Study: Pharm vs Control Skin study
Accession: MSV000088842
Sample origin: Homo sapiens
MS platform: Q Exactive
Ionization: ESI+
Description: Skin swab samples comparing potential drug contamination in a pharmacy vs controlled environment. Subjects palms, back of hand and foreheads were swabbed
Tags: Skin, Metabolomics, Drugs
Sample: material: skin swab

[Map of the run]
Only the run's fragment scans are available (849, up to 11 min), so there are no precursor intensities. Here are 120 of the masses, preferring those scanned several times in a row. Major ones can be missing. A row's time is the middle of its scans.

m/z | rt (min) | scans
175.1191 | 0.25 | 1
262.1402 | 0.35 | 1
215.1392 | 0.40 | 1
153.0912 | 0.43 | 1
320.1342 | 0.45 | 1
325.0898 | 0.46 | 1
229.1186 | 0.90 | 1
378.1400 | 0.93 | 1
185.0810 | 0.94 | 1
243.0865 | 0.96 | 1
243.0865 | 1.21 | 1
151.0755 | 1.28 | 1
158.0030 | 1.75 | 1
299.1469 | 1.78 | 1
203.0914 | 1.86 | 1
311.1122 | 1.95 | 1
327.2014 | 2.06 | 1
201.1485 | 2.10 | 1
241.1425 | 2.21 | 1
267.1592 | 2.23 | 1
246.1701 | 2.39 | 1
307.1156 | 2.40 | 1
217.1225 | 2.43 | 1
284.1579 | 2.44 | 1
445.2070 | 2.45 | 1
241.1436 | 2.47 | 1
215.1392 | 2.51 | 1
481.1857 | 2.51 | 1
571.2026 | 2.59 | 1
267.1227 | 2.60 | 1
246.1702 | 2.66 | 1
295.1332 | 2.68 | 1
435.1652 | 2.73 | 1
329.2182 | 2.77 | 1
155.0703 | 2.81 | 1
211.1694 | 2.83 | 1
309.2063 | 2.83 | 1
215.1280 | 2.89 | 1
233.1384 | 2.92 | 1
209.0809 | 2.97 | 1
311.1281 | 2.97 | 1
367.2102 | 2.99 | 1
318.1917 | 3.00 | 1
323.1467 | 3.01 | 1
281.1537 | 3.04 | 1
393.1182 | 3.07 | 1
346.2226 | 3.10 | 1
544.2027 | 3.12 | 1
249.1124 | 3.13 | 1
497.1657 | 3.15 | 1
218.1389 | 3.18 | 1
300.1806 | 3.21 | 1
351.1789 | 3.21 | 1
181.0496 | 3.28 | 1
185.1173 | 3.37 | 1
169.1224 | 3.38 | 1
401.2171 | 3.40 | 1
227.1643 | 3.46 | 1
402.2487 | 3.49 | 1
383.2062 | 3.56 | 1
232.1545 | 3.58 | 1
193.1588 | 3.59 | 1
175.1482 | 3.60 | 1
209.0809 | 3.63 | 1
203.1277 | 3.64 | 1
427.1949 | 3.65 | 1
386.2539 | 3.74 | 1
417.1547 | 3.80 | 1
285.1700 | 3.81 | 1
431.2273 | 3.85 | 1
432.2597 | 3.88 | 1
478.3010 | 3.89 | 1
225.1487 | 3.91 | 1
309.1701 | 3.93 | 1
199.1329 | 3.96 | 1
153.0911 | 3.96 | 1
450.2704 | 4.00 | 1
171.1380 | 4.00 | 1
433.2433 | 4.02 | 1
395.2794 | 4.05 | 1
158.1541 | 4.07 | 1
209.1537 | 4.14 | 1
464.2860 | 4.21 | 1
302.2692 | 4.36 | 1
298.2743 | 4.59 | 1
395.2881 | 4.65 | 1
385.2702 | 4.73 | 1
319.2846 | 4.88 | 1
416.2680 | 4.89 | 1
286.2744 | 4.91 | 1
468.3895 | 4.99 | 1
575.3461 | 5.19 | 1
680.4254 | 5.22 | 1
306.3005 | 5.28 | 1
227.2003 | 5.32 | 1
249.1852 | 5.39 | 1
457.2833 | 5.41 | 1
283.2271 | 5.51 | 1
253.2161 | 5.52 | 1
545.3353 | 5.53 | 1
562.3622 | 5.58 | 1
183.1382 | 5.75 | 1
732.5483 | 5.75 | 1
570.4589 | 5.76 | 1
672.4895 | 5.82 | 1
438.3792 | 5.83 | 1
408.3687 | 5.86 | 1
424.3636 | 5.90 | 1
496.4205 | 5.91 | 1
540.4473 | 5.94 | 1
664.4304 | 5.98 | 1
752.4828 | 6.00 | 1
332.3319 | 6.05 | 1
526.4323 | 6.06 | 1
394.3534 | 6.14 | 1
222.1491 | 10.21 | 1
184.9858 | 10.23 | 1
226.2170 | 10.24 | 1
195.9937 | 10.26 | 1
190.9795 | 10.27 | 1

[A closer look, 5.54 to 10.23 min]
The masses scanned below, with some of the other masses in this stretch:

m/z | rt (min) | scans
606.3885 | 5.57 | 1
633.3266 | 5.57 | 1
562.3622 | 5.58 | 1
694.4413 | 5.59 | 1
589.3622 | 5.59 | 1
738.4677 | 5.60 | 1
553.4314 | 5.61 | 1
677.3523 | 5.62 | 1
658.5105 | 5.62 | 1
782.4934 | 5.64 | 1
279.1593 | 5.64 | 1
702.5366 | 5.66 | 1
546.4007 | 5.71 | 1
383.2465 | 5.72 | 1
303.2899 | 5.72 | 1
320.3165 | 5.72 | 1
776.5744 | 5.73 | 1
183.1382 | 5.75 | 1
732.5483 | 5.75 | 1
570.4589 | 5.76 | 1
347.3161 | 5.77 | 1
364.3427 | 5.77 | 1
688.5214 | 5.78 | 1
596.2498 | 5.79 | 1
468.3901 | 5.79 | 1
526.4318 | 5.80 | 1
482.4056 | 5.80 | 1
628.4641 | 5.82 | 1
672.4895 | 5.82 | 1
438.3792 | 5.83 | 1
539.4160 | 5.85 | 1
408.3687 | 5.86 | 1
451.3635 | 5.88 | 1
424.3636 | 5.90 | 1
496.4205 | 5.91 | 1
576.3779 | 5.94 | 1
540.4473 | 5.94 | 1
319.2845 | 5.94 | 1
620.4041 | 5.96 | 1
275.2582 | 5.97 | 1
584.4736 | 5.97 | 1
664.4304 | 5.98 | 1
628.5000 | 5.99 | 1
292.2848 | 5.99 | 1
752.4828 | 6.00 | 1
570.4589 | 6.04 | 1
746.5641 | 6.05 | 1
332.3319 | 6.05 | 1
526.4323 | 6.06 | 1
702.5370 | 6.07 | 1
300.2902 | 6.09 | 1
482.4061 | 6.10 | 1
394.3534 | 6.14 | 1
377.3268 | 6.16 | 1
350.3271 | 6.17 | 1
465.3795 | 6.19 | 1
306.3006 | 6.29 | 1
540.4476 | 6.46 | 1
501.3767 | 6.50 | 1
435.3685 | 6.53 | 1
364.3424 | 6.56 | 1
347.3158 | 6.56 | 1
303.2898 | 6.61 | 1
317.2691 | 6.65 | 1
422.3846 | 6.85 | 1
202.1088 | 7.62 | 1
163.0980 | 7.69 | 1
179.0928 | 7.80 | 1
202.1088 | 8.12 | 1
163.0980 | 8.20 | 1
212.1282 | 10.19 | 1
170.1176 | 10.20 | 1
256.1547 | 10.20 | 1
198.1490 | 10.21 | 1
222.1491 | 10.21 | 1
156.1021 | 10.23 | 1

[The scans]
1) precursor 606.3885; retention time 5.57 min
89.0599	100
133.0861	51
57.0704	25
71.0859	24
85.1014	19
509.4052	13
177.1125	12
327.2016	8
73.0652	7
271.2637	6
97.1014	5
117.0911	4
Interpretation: Tentatively CCCCCCCCCCCCCOCCOCCOCCOCCOCCOCCOCCOS(=O)(=O)O or a related isomer (C27H56O11S, [M+NH4]+). Likely class: Organic sulfuric acids and derivatives.
Fragment ions: 57.0704 C4H9+; 71.0859 C5H11+; 73.0652 C4H9O+; 85.1014 C6H13+; 89.0599 C4H9O2+; 97.1014 C7H13+; 117.0911 C6H13O2+; 133.0861 C6H13O3+; 177.1125 C8H17O4+; 271.2637 C17H35O2+; 327.2016 C14H31O8+; 509.4052 C27H57O8+ loss of H3NO3S

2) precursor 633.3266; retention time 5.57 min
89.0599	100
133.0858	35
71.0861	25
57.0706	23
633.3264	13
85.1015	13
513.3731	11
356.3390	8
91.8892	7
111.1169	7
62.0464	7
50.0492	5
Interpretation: Appears at about the same time as scan 1, and together they fit one molecule, C27H56O11S, as [M+NH4]+ there and [M+2Na-H]+ here. Going by this scan only: Low-mass fragments fit 133.0858 C6H13O3+, 111.1169 C8H15+, 89.0599 C4H9O2+, 85.1015 C6H13+, 71.0861 C5H11+. Often a marker: 133.0858 (polyethylene glycol unit), 89.0599 (polyethylene glycol unit); isomers are possible. Candidate ion formulas, none certain: C34H49O11+ 0.30.

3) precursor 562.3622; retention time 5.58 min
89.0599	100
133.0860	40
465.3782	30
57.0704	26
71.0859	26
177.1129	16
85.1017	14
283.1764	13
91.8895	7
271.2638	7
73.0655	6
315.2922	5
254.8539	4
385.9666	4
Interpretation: Ion C25H56NO10S+, likely [M+NH4]+ of C25H52O10S; structure open. Likely class: Organic sulfuric acids and derivatives.
Fragment ions: 57.0704 C4H9+; 71.0859 C5H11+; 73.0655 C4H9O+; 85.1017 C6H13+; 89.0599 C4H9O2+; 133.0860 C6H13O3+; 177.1129 C8H17O4+; 271.2638 C17H35O2+; 283.1764 C12H27O7+; 465.3782 C25H53O7+ loss of H3NO3S
Structure candidates for C25H52O10S [M+NH4]+, most likely first: CCCCCCCCCCCCCOCCOCCOCCOCCOCCOCCOS(=O)(=O)O: 47%; something else: 53%

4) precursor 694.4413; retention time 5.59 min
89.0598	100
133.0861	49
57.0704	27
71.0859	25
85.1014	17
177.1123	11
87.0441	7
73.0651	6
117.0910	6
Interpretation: Tentatively CCCCCCCCCCCCCOCCOCCOCCOCCOCCOCCOCCOCCOCCOS(=O)(=O)O or a related isomer (C31H64O13S, [M+NH4]+). Likely class: Organic sulfuric acids and derivatives.
Fragment ions: 57.0704 C4H9+; 71.0859 C5H11+; 73.0651 C4H9O+; 85.1014 C6H13+; 87.0441 C4H7O2+; 89.0598 C4H9O2+; 117.0910 C6H13O2+; 133.0861 C6H13O3+; 177.1123 C8H17O4+

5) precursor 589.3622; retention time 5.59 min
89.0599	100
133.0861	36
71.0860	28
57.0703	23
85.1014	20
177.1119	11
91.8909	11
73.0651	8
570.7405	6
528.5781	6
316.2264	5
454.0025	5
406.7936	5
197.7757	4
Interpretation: Elutes with scan 1, and the two masses fit one molecule, C27H56O11S, as [M+NH4]+ there and [M+H]+ here. That would make the ion C27H57O11S+.
Fragment ions: 57.0703 C4H9+; 71.0860 C5H11+; 73.0651 C4H9O+; 85.1014 C6H13+; 89.0599 C4H9O2+; 133.0861 C6H13O3+; 177.1119 C8H17O4+

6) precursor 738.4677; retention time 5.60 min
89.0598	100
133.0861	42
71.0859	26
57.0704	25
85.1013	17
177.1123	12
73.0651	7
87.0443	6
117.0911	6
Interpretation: Low-mass fragments fit 133.0861 C6H13O3+, 117.0911 C6H13O2+, 89.0598 C4H9O2+, 87.0443 C4H7O2+, 85.1013 C6H13+, 73.0651 C4H9O+, 71.0859 C5H11+, 57.0704 C4H9+. Often a marker: 133.0861 (polyethylene glycol unit), 89.0598 (polyethylene glycol unit); isomers are possible.

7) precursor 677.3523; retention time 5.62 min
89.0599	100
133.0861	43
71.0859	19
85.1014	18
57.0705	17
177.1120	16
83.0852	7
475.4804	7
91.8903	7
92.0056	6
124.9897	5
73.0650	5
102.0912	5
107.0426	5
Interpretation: Low-mass fragments fit 133.0861 C6H13O3+, 102.0912 C5H12NO+, 89.0599 C4H9O2+, 85.1014 C6H13+, 83.0852 C6H11+, 73.0650 C4H9O+, 71.0859 C5H11+. Often a marker: 133.0861 (polyethylene glycol unit), 89.0599 (polyethylene glycol unit); isomers are possible.

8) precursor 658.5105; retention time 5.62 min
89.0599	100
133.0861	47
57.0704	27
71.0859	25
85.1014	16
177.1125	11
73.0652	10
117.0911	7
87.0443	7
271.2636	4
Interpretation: Tentatively C13-Alcohol-10-ethoxylate, CCCCCCCCCCCCCOCCOCCOCCOCCOCCOCCOCCOCCOCCOCCO or a related isomer (C33H68O11, [M+NH4]+). Likely class: Organooxygen compounds.
Fragment ions: 57.0704 C4H9+; 71.0859 C5H11+; 73.0652 C4H9O+; 85.1014 C6H13+; 87.0443 C4H7O2+; 89.0599 C4H9O2+; 117.0911 C6H13O2+; 133.0861 C6H13O3+; 177.1125 C8H17O4+; 271.2636 C17H35O2+
Structure candidates for C33H68O11 [M+NH4]+, most likely first: C13-Alcohol-10-ethoxylate, CCCCCCCCCCCCCOCCOCCOCCOCCOCCOCCOCCOCCOCCOCCO: 38%; CC(C)CCCCCCCCCCOCCOCCOCCOCCOCCOCCOCCOCCOCCOCCO: 4%; something else: 58%

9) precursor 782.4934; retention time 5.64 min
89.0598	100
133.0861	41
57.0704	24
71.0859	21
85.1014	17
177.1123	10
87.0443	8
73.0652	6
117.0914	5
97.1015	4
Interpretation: Best ion formula, uncertain: C35H76NO15S+.
Fragment ions: 57.0704 C4H9+; 71.0859 C5H11+; 73.0652 C4H9O+; 85.1014 C6H13+; 87.0443 C4H7O2+; 89.0598 C4H9O2+; 97.1015 C7H13+; 117.0914 C6H13O2+; 133.0861 C6H13O3+; 177.1123 C8H17O4+
Structure candidates for C35H72O15S [M+NH4]+, most likely first: CCCCCCCCCCCCCOCCOCCOCCOCCOCCOCCOCCOCCOCCOCCOCCOS(=O)(=O)O: 52%; something else: 48%

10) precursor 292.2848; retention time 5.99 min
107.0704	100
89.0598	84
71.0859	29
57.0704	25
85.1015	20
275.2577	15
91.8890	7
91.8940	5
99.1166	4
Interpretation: Ion C16H38NO3+, likely [M+NH4]+ of C16H34O3; structure open. Likely class: Organooxygen compounds.
Fragment ions: 57.0704 C4H9+; 71.0859 C5H11+; 85.1015 C6H13+; 99.1166 C7H15+; 107.0704 C4H11O3+; 275.2577 C16H35O3+ loss of NH3
Structure candidates for C16H34O3 [M+NH4]+, most likely first: 2-(2-dodecoxyethoxy)ethanol, CCCCCCCCCCCCOCCOCCO: 48%; something else: 52%

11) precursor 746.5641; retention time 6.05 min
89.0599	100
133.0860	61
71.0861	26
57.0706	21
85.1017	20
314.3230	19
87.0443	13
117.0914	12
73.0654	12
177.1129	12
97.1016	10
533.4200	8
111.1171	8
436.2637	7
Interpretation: Ion C37H80NO13+, likely [M+NH4]+ of C37H76O13; structure open. Likely class: Organooxygen compounds.
Fragment ions: 57.0706 C4H9+; 71.0861 C5H11+; 73.0654 C4H9O+; 85.1017 C6H13+; 87.0443 C4H7O2+; 89.0599 C4H9O2+; 97.1016 C7H13+; 111.1171 C8H15+; 117.0914 C6H13O2+; 133.0860 C6H13O3+; 177.1129 C8H17O4+

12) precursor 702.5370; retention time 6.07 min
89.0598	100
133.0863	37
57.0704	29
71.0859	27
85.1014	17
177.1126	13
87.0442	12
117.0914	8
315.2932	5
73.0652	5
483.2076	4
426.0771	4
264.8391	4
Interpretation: Ion C35H76NO12+, likely [M+NH4]+ of C35H72O12; structure open. Likely class: Organooxygen compounds.
Fragment ions: 57.0704 C4H9+; 71.0859 C5H11+; 73.0652 C4H9O+; 85.1014 C6H13+; 87.0442 C4H7O2+; 89.0598 C4H9O2+; 117.0914 C6H13O2+; 133.0863 C6H13O3+; 177.1126 C8H17O4+

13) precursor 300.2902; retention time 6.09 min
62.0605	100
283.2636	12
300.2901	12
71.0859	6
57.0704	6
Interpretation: [M+H]+, C18H37NO2, CCCCCCCCCCCCCCCC(=O)NCCO, Palmitoylethanolamide [level 2] Shorthand NAE 16:0. Chain isomers are possible. Compound class: Organic acids and derivatives > Carboximidic acids and derivatives.
Fragment ions: 57.0704 C4H9+; 62.0605 C2H8NO+; 71.0859 C5H11+; 283.2636 C18H35O2+ loss of NH3; 300.2901 precursor

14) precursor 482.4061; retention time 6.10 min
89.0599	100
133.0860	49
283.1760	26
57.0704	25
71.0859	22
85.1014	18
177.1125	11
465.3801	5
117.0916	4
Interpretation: Ion C25H56NO7+, likely [M+NH4]+ of C25H52O7; structure open. Likely class: Organooxygen compounds.
Fragment ions: 57.0704 C4H9+; 71.0859 C5H11+; 85.1014 C6H13+; 117.0916 C6H13O2+; 283.1760 C12H27O7+; 465.3801 C25H53O7+ loss of NH3

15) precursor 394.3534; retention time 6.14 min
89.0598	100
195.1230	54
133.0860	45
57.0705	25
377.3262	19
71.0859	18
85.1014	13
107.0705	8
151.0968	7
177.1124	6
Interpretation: Ion C21H48NO5+, likely [M+NH4]+ of C21H44O5; structure open. Likely class: Organooxygen compounds.
Fragment ions: 57.0705 C4H9+; 71.0859 C5H11+; 85.1014 C6H13+; 107.0705 C4H11O3+; 151.0968 C6H15O4+; 195.1230 C8H19O5+; 377.3262 C21H45O5+ loss of NH3

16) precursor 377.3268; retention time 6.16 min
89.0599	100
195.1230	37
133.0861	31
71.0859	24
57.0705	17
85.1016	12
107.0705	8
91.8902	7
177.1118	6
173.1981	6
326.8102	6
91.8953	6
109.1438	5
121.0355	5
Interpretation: Appears at about the same time as scan 15, and the two masses fit one molecule, C21H44O5, as [M+NH4]+ there and [M+H]+ here. Tentatively 2-[2-[2-(2-tridecoxyethoxy)ethoxy]ethoxy]ethanol, CCCCCCCCCCCCCOCCOCCOCCOCCO or a related isomer (C21H44O5, [M+H]+). Likely class: Organooxygen compounds.
Fragment ions: 57.0705 C4H9+; 71.0859 C5H11+; 85.1016 C6H13+; 107.0705 C4H11O3+; 195.1230 C8H19O5+

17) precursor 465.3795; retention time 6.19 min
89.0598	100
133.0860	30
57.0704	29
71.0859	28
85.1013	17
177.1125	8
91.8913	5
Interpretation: Ion C25H53O7+, likely [M+H]+ of C25H52O7; structure open. Likely class: Organooxygen compounds.
Fragment ions: 57.0704 C4H9+; 71.0859 C5H11+; 85.1013 C6H13+

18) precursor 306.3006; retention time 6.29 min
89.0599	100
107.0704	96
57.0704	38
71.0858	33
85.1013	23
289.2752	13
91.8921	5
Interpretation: Ion C17H40NO3+, likely [M+NH4]+ of C17H36O3; structure open. Likely class: Organooxygen compounds.
Fragment ions: 57.0704 C4H9+; 71.0858 C5H11+; 85.1013 C6H13+; 107.0704 C4H11O3+

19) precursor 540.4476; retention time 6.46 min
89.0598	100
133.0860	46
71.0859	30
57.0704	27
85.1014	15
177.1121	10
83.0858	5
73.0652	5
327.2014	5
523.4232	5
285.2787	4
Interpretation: Ion C28H62NO8+, likely [M+NH4]+ of C28H58O8; structure open. Likely class: Organooxygen compounds.
Fragment ions: 57.0704 C4H9+; 71.0859 C5H11+; 73.0652 C4H9O+; 83.0858 C6H11+; 85.1014 C6H13+; 285.2787 C18H37O2+; 327.2014 C14H31O8+
Structure candidates for C28H58O8 [M+NH4]+, most likely first: CCCCCCCCCCCCCCOCCOCCOCCOCCOCCOCCOCCO: 48%; something else: 52%

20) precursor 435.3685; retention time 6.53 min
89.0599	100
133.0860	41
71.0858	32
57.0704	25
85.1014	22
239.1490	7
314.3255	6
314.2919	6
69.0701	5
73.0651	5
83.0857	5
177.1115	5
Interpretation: Ion C24H51O6+, likely [M+H]+ of C24H50O6; structure open. Likely class: Organooxygen compounds.
Fragment ions: 57.0704 C4H9+; 69.0701 C5H9+; 71.0858 C5H11+; 73.0651 C4H9O+; 83.0857 C6H11+; 85.1014 C6H13+; 239.1490 C10H23O6+
Structure candidates for C24H50O6 [M+H]+, most likely first: CCCCCCCCCCCCCCOCCOCCOCCOCCOCCO: 53%; something else: 47%

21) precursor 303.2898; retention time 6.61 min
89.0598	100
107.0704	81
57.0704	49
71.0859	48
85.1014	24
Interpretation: Ion C18H39O3+, likely [M+H]+ of C18H38O3; structure open. Likely class: Organooxygen compounds.
Fragment ions: 57.0704 C4H9+; 71.0859 C5H11+; 85.1014 C6H13+; 107.0704 C4H11O3+
Structure candidates for C18H38O3 [M+H]+, most likely first: 2-(2-tetradecoxyethoxy)ethanol, CCCCCCCCCCCCCCOCCOCCO: 51%; something else: 49%

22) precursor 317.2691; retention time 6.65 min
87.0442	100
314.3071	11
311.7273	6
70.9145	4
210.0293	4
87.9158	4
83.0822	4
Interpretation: The ion is C18H37O4+.
Fragment ions: 87.0442 C4H7O2+

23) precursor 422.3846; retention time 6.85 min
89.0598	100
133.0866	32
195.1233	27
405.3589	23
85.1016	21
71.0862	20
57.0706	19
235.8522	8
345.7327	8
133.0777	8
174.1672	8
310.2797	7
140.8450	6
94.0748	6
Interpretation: Ion C23H52NO5+, likely [M+NH4]+ of C23H48O5; structure open. Likely class: Organooxygen compounds.
Fragment ions: 57.0706 C4H9+; 71.0862 C5H11+; 85.1016 C6H13+; 195.1233 C8H19O5+; 405.3589 C23H49O5+ loss of NH3
Structure candidates for C23H48O5 [M+NH4]+, most likely first: 2-[2-[2-(2-pentadecoxyethoxy)ethoxy]ethoxy]ethanol, CCCCCCCCCCCCCCCOCCOCCOCCOCCO: 53%; something else: 47%

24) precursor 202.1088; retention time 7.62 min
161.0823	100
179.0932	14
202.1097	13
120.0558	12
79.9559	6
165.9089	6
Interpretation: The ion is C10H12N5+.
Fragment ions: 120.0558 C6H6N3+ loss of C4H6N2; 161.0823 C8H9N4+ loss of C2H3N; 202.1097 precursor

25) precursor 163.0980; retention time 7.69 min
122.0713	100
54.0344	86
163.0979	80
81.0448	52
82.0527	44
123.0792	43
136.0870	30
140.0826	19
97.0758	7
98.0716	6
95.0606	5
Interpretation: The ion is C8H11N4+.
Fragment ions: 54.0344 C3H4N+; 81.0448 C4H5N2+ loss of C4H6N2; 95.0606 C5H7N2+ loss of C3H4N2; 97.0758 C5H9N2+ loss of C3H2N2; 98.0716 C4H8N3+ loss of C4H3N; 122.0713 C6H8N3+ loss of C2H3N; 123.0792 C6H9N3+•; 136.0870 C7H10N3+ loss of HCN; 163.0979 precursor

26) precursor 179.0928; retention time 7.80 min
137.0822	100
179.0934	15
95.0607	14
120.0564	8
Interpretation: Ion C8H11N4O+, likely [M+H]+ of C8H10N4O; structure open.
Fragment ions: 95.0607 C5H7N2+ loss of C3H4N2O; 120.0564 C6H6N3+ loss of C2H5NO; 137.0822 C6H9N4+ loss of C2H2O; 179.0934 precursor

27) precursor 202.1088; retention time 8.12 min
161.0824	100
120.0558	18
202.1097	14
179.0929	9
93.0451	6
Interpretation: The ion is C10H12N5+.
Fragment ions: 93.0451 C5H5N2+; 120.0558 C6H6N3+ loss of C4H6N2; 161.0824 C8H9N4+ loss of C2H3N; 202.1097 precursor

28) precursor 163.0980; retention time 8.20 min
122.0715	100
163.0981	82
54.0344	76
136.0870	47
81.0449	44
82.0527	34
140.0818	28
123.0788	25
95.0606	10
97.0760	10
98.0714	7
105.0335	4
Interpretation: The ion is C8H11N4+.
Fragment ions: 54.0344 C3H4N+; 81.0449 C4H5N2+ loss of C4H6N2; 95.0606 C5H7N2+ loss of C3H4N2; 97.0760 C5H9N2+ loss of C3H2N2; 98.0714 C4H8N3+ loss of C4H3N; 122.0715 C6H8N3+ loss of C2H3N; 123.0788 C6H9N3+•; 136.0870 C7H10N3+ loss of HCN; 163.0981 precursor

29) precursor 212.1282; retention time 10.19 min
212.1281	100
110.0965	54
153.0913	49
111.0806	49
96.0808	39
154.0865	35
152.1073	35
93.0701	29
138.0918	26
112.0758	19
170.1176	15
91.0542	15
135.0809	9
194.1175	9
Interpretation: The ion is C11H18NO3+.
Fragment ions: 91.0542 C7H7+; 93.0701 C7H9+; 96.0808 C6H10N+; 110.0965 C7H12N+; 111.0806 C7H11O+; 112.0758 C6H10NO+; 135.0809 C9H11O+ loss of C2H7NO2; 138.0918 C8H12NO+ loss of C3H6O2; 152.1073 C9H14NO+ loss of C2H4O2; 153.0913 C9H13O2+ loss of C2H5NO; 154.0865 C8H12NO2+ loss of C3H6O; 170.1176 C9H16NO2+ loss of C2H2O; 194.1175 C11H16NO2+ loss of H2O; 212.1281 precursor

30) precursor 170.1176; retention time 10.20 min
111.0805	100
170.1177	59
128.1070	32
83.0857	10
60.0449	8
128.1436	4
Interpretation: The ion is C9H16NO2+.
Fragment ions: 60.0449 C2H6NO+; 83.0857 C6H11+ loss of C3H5NO2; 111.0805 C7H11O+ loss of C2H5NO; 128.1070 C7H14NO+ loss of C2H2O; 170.1177 precursor

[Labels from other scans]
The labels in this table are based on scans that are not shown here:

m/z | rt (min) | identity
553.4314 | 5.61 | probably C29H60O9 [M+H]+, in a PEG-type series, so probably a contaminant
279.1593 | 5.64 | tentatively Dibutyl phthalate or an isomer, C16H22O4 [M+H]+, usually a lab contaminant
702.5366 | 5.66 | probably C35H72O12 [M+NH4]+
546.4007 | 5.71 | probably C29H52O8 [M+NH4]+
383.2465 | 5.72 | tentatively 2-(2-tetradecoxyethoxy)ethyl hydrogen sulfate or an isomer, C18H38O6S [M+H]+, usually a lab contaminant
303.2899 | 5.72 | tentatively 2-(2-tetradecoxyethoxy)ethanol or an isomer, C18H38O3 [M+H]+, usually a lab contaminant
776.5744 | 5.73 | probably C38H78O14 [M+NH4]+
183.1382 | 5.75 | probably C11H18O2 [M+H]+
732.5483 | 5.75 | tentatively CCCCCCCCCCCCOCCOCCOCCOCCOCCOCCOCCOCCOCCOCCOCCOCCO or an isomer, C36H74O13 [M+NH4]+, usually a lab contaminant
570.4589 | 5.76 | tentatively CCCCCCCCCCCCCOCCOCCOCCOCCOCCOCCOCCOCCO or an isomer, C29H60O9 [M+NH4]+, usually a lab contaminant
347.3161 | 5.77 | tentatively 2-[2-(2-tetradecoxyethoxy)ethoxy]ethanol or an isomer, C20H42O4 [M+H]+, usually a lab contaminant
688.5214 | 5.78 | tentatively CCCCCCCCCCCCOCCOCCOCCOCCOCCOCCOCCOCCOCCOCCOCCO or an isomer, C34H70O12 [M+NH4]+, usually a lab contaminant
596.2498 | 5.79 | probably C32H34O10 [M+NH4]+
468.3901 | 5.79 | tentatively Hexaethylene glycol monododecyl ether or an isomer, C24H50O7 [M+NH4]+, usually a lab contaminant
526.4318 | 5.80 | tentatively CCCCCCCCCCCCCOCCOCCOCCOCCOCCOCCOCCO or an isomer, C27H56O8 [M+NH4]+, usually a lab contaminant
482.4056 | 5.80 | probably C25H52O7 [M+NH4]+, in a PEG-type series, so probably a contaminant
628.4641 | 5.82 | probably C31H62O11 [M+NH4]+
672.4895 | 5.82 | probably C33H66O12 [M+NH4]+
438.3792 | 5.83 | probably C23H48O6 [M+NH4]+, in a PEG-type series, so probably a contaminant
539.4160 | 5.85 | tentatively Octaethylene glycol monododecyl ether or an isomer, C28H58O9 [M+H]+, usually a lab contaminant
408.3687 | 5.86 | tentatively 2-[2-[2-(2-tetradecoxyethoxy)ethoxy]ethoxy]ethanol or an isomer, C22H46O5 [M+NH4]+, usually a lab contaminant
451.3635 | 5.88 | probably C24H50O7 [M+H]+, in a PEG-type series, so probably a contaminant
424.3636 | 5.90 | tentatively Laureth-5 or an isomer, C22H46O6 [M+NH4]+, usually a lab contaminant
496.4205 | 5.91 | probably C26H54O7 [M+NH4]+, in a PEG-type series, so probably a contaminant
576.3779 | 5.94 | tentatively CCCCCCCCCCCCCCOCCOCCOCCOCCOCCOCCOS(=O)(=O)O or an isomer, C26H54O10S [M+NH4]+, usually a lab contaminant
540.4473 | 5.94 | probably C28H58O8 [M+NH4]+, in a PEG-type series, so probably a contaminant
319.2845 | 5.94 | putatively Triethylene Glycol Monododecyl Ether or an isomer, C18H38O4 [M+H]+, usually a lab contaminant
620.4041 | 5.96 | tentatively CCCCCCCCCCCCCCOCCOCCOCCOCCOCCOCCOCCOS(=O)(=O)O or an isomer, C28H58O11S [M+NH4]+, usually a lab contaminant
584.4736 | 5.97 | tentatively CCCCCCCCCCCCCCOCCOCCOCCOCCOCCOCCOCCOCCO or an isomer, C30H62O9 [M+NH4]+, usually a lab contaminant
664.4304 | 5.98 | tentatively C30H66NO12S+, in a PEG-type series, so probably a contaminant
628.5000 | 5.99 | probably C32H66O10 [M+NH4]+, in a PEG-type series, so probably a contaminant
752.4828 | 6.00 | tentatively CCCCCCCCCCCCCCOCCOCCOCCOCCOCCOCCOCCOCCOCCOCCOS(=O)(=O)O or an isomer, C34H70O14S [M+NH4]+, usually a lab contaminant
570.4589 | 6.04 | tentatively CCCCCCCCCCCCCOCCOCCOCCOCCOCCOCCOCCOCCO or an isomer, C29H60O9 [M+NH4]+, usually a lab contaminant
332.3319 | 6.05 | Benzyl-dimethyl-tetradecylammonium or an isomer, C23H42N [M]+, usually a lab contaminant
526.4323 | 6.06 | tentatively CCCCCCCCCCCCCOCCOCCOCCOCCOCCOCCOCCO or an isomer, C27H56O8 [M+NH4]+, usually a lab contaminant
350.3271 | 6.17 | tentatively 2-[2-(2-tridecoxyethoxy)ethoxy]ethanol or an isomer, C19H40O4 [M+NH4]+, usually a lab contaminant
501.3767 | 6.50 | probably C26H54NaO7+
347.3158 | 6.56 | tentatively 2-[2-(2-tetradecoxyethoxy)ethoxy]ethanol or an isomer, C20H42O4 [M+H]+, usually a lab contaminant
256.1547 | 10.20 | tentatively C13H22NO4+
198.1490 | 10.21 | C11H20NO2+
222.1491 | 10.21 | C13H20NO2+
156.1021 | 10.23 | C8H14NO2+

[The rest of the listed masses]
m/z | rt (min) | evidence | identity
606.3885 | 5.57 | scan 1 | tentatively CCCCCCCCCCCCCOCCOCCOCCOCCOCCOCCOCCOS(=O)(=O)O or an isomer, C27H56O11S [M+NH4]+, usually a lab contaminant
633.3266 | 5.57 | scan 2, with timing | probably [M+2Na-H]+ of the molecule that gives 606.3885 (C27H56O11S), usually a lab contaminant
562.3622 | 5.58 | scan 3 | probably C25H52O10S [M+NH4]+
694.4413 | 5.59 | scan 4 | tentatively CCCCCCCCCCCCCOCCOCCOCCOCCOCCOCCOCCOCCOCCOS(=O)(=O)O or an isomer, C31H64O13S [M+NH4]+, usually a lab contaminant
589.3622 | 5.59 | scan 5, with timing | probably [M+H]+ of the molecule that gives 606.3885 (C27H56O11S), usually a lab contaminant
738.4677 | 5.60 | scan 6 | not assigned
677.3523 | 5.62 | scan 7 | not assigned
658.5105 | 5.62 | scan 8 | tentatively C13-Alcohol-10-ethoxylate or an isomer, C33H68O11 [M+NH4]+, usually a lab contaminant
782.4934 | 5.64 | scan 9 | tentatively C35H76NO15S+
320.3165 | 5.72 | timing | probably [M+NH4]+ of the molecule that gives 303.2899 (tentatively 2-(2-tetradecoxyethoxy)ethanol or an isomer), usually a lab contaminant
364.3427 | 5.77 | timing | probably [M+NH4]+ of the molecule that gives 347.3161 (tentatively 2-[2-(2-tetradecoxyethoxy)ethoxy]ethanol or an isomer), usually a lab contaminant
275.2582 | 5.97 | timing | probably [M+H]+ of the molecule that gives 292.2848 (C16H34O3), in a PEG-type series, so probably a contaminant
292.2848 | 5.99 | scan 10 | probably C16H34O3 [M+NH4]+, in a PEG-type series, so probably a contaminant
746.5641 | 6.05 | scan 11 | probably C37H76O13 [M+NH4]+
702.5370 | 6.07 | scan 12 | probably C35H72O12 [M+NH4]+
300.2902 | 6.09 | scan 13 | putatively Palmitoylethanolamide or an isomer, C18H37NO2 [M+H]+
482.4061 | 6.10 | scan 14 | probably C25H52O7 [M+NH4]+, in a PEG-type series, so probably a contaminant
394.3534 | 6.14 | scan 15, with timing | probably [M+NH4]+ of the molecule that gives 377.3268 (C21H44O5), usually a lab contaminant
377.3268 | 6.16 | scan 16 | tentatively 2-[2-[2-(2-tridecoxyethoxy)ethoxy]ethoxy]ethanol or an isomer, C21H44O5 [M+H]+, usually a lab contaminant
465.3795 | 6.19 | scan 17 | probably C25H52O7 [M+H]+
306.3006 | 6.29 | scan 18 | probably C17H36O3 [M+NH4]+, in a PEG-type series, so probably a contaminant
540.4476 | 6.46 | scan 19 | probably C28H58O8 [M+NH4]+
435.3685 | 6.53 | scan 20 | probably C24H50O6 [M+H]+
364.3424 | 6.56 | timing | probably [M+NH4]+ of the molecule that gives 347.3158 (tentatively 2-[2-(2-tetradecoxyethoxy)ethoxy]ethanol or an isomer), usually a lab contaminant
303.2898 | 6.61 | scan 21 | probably C18H38O3 [M+H]+
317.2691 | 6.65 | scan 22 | C18H37O4+
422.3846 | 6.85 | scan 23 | probably C23H48O5 [M+NH4]+
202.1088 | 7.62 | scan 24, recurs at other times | C10H12N5+ (perhaps background, or a peak's tail)
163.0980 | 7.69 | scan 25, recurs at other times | C8H11N4+ (perhaps background, or a peak's tail)
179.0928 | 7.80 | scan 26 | probably C8H10N4O [M+H]+
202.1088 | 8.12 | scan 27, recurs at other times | C10H12N5+ (perhaps background, or a peak's tail)
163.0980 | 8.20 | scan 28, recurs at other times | C8H11N4+ (perhaps background, or a peak's tail)
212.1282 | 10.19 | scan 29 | C11H18NO3+
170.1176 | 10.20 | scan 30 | C9H16NO2+

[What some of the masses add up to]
- At 5.57 min, 3 masses probably come from one molecule, tentatively CCCCCCCCCCCCCOCCOCCOCCOCCOCCOCCOCCOS(=O)(=O)O or an isomer (C27H56O11S), usually a lab contaminant: 606.3885 [M+NH4]+, 589.3622 [M+H]+ and 633.3266 [M+2Na-H]+.
- At 5.72 min, 2 masses probably come from one molecule, tentatively 2-(2-tetradecoxyethoxy)ethanol or an isomer (C18H38O3), usually a lab contaminant: 303.2899 [M+H]+ and 320.3165 [M+NH4]+.
- At 5.77 min, 2 masses probably come from one molecule, tentatively 2-[2-(2-tetradecoxyethoxy)ethoxy]ethanol or an isomer (C20H42O4), usually a lab contaminant: 347.3161 [M+H]+ and 364.3427 [M+NH4]+.
- At 5.99 min, 2 masses probably come from one molecule, C16H34O3, in a PEG-type series, so probably a contaminant: 292.2848 [M+NH4]+ and 275.2582 [M+H]+.
- At 6.16 min, 2 masses probably come from one molecule, tentatively 2-[2-[2-(2-tridecoxyethoxy)ethoxy]ethoxy]ethanol or an isomer (C21H44O5), usually a lab contaminant: 377.3268 [M+H]+ and 394.3534 [M+NH4]+.
- At 6.56 min, 2 masses probably come from one molecule, tentatively 2-[2-(2-tetradecoxyethoxy)ethoxy]ethanol or an isomer (C20H42O4), usually a lab contaminant: 347.3158 [M+H]+ and 364.3424 [M+NH4]+.